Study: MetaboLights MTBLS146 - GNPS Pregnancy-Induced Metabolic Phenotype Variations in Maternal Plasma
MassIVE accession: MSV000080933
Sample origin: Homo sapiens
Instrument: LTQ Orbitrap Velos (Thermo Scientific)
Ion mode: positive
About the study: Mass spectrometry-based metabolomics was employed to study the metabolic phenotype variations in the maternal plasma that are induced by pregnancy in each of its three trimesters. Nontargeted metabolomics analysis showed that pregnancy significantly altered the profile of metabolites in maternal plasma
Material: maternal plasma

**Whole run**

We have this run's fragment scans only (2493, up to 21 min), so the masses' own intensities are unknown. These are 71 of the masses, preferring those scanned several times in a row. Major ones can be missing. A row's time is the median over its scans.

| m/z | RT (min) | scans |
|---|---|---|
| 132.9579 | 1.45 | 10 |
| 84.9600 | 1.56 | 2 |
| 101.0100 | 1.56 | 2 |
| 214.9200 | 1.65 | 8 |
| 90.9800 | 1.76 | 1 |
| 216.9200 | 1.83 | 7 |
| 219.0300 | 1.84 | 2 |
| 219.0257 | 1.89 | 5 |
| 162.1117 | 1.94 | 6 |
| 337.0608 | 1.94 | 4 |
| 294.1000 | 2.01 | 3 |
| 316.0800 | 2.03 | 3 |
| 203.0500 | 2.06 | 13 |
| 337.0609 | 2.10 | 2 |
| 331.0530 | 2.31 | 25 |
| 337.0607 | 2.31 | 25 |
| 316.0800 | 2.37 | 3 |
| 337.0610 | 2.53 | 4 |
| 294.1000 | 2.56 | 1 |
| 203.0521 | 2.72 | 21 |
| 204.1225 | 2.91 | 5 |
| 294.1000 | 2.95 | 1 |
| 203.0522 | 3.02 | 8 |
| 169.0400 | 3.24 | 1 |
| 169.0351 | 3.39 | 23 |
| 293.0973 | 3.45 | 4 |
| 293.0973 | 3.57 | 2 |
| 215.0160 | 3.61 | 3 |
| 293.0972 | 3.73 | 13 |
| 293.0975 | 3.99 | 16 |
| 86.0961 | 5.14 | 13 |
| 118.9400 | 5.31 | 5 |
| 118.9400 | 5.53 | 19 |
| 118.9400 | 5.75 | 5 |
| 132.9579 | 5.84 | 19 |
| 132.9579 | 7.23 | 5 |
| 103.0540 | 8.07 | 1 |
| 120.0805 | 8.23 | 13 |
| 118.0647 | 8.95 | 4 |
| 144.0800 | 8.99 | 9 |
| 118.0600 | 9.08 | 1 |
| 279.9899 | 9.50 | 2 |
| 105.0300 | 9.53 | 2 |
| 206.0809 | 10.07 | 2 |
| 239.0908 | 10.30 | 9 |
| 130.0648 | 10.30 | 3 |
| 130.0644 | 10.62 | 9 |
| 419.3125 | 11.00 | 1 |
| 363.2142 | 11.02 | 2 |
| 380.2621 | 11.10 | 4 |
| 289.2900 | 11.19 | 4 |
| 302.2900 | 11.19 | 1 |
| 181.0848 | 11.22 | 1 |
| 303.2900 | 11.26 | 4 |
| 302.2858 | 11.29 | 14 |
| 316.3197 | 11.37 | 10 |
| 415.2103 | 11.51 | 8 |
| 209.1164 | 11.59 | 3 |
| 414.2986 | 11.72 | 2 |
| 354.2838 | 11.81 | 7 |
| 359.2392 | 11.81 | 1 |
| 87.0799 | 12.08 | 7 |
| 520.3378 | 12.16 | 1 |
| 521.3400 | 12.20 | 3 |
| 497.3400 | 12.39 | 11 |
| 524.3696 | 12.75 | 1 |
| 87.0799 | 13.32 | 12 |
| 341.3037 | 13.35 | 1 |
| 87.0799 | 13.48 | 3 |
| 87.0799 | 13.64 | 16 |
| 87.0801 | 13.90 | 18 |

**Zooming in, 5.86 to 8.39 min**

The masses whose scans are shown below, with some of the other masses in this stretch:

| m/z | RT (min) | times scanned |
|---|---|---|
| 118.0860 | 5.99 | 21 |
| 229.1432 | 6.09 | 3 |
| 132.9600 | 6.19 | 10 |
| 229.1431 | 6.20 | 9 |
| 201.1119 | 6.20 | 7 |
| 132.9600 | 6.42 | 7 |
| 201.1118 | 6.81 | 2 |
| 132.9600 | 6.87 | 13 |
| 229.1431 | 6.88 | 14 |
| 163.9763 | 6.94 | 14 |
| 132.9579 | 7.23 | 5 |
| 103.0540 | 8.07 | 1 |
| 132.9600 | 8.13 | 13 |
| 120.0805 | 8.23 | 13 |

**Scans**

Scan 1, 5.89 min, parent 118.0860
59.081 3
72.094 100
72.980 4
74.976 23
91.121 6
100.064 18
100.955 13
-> Composition C5H12NO2+; not identified further.

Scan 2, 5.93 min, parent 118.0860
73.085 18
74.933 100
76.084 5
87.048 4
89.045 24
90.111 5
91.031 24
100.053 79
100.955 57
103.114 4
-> Best ion formula, uncertain: C5H12NO2+. This scan alone may not settle the call. Much of the strong signal is not assigned to this ion.

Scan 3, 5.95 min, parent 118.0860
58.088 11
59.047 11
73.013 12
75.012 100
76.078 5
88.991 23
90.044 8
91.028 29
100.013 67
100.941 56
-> Composition C5H12NO2+; not identified further. This scan alone may not settle the call. Much of the strong signal is not assigned to this ion.

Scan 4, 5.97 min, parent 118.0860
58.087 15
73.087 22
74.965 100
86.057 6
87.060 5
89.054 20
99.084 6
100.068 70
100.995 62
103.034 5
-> Best ion formula, uncertain: C5H12NO2+. This scan alone may not settle the call. Much of the strong signal is not assigned to this ion.

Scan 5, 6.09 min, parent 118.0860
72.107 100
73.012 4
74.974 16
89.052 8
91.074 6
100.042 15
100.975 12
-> Best ion formula, uncertain: C5H12NO2+. Much of the strong signal is not assigned to this ion.

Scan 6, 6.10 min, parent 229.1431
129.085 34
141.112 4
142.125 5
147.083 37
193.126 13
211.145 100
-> Best ion formula, uncertain: C12H21O4+. This scan alone may not settle the call. Much of the strong signal is not assigned to this ion.

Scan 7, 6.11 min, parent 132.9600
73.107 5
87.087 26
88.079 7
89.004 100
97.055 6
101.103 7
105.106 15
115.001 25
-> Likely inorganic or metal-containing ion. This scan alone may not settle the call.

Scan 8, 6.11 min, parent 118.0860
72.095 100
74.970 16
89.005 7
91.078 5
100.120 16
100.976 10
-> Best ion formula, uncertain: C5H12NO2+. Much of the strong signal is not assigned to this ion.

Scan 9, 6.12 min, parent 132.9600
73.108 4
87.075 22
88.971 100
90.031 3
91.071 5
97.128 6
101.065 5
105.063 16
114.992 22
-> Likely inorganic or metal-containing ion. This scan alone may not settle the call.

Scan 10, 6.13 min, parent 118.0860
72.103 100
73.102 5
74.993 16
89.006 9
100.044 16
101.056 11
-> Composition C5H12NO2+; not identified further. Much of the strong signal is not assigned to this ion.

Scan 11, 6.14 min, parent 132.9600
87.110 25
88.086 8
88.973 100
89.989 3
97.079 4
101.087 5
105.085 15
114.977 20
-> Likely inorganic or metal-containing ion. This scan alone may not settle the call.

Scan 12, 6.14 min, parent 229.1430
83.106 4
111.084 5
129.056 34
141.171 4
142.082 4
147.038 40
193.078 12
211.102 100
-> Best ion formula, uncertain: C12H21O4+. This scan alone may not settle the call. Much of the strong signal is not assigned to this ion.

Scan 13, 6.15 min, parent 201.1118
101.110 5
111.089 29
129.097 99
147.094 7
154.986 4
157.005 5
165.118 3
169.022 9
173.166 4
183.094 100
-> Best ion formula, uncertain: C10H17O4+. This scan alone may not settle the call. Much of the strong signal is not assigned to this ion.

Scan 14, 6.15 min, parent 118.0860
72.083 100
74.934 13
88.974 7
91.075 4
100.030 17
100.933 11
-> Composition C5H12NO2+; not identified further.

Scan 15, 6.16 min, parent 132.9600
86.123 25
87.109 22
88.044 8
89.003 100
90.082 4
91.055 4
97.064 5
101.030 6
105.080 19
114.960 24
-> Likely inorganic or metal-containing ion. This scan alone may not settle the call.

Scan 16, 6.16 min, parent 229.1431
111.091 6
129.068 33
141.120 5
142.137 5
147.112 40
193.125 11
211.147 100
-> Best ion formula, uncertain: C12H21O4+. This scan alone may not settle the call. Much of the strong signal is not assigned to this ion.

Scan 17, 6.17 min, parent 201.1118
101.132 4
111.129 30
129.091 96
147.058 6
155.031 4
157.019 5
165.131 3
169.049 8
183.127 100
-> Best ion formula, uncertain: C10H17O4+. This scan alone may not settle the call. Much of the strong signal is not assigned to this ion.

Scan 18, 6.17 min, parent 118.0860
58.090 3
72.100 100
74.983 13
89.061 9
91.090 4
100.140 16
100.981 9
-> Best ion formula, uncertain: C5H12NO2+. Much of the strong signal is not assigned to this ion.

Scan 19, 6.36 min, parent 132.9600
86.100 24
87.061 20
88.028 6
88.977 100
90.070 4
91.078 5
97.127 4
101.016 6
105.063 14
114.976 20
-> Likely inorganic or metal-containing ion. This scan alone may not settle the call.

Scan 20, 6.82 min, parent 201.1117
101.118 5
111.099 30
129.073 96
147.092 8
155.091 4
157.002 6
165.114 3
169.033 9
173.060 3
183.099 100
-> Best ion formula, uncertain: C10H17O4+. This scan alone may not settle the call. Much of the strong signal is not assigned to this ion.

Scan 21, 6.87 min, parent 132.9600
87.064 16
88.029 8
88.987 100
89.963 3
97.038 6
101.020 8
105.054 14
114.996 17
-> Likely inorganic or metal-containing ion. This scan alone may not settle the call.

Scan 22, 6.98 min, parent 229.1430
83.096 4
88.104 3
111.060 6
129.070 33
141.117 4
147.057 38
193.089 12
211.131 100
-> Best ion formula, uncertain: C12H21O4+. This scan alone may not settle the call.

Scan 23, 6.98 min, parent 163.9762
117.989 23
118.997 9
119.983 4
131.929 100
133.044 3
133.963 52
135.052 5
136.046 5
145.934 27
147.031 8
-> Likely inorganic or metal-containing ion. This scan alone may not settle the call.

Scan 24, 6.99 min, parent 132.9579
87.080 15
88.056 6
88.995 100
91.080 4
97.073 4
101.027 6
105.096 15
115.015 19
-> Likely inorganic or metal-containing ion. This scan alone may not settle the call.

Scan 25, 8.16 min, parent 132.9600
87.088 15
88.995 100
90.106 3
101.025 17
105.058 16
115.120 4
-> Likely inorganic or metal-containing ion. This scan alone may not settle the call.

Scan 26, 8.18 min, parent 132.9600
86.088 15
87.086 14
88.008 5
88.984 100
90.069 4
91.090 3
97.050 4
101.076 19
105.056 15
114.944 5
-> Likely inorganic or metal-containing ion. This scan alone may not settle the call.

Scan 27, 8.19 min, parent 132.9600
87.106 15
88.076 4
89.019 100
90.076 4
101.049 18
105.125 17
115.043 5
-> Likely inorganic or metal-containing ion. This scan alone may not settle the call.

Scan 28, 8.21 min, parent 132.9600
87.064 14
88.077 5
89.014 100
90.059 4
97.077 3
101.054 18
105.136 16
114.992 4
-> Likely inorganic or metal-containing ion. This scan alone may not settle the call.

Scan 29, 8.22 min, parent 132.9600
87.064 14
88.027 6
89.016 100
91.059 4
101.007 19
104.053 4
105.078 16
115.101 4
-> Likely inorganic or metal-containing ion. This scan alone may not settle the call.

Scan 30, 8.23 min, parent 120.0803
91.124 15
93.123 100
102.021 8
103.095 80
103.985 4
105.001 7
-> Best ion formula, uncertain: C8H10N+. This scan alone may not settle the call. Much of the strong signal is not assigned to this ion.

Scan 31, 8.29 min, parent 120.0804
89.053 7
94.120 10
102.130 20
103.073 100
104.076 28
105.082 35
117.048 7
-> Best ion formula, uncertain: C8H10N+. This scan alone may not settle the call. Much of the strong signal is not assigned to this ion.

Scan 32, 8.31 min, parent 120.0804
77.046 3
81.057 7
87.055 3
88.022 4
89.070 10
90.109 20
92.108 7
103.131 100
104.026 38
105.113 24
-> Best ion formula, uncertain: C8H10N+. This scan alone may not settle the call. Much of the strong signal is not assigned to this ion.

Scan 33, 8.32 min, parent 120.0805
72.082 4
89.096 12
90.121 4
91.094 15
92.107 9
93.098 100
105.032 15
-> Best ion formula, uncertain: C8H10N+. This scan alone may not settle the call. Much of the strong signal is not assigned to this ion.

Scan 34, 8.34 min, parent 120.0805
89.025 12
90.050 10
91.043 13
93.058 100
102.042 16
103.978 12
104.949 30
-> Best ion formula, uncertain: C8H10N+.

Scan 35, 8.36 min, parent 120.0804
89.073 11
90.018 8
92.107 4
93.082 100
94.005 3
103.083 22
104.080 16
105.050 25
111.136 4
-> Best ion formula, uncertain: C8H10N+. This scan alone may not settle the call. Much of the strong signal is not assigned to this ion.

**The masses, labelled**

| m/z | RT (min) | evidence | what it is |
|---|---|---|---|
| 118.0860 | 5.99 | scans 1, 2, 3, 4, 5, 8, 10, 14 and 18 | probably C5H12NO2+ |
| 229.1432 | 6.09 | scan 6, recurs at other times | tentatively C12H21O4+ (the spectrum may be mixed) (perhaps background, or a peak's tail) |
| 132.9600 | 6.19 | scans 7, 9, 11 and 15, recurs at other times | probably an inorganic or metal-containing ion (perhaps background, or a peak's tail) |
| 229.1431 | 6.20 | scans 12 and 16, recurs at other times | tentatively C12H21O4+ (the spectrum may be mixed) (perhaps background, or a peak's tail) |
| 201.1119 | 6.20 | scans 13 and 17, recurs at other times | tentatively C10H17O4+ (the spectrum may be mixed) (perhaps background, or a peak's tail) |
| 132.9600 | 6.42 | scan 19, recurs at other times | probably an inorganic or metal-containing ion (perhaps background, or a peak's tail) |
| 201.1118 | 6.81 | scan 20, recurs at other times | tentatively C10H17O4+ (the spectrum may be mixed) (perhaps background, or a peak's tail) |
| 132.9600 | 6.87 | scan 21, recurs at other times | probably an inorganic or metal-containing ion (perhaps background, or a peak's tail) |
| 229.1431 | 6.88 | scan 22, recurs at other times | tentatively C12H21O4+ (perhaps background, or a peak's tail) |
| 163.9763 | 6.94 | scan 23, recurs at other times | probably an inorganic or metal-containing ion (perhaps background, or a peak's tail) |
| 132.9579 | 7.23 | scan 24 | probably an inorganic or metal-containing ion |
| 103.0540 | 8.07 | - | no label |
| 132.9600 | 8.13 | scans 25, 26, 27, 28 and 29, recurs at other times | probably an inorganic or metal-containing ion (perhaps background, or a peak's tail) |
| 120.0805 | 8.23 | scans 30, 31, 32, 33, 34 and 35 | tentatively C8H10N+ (the spectrum may be mixed) |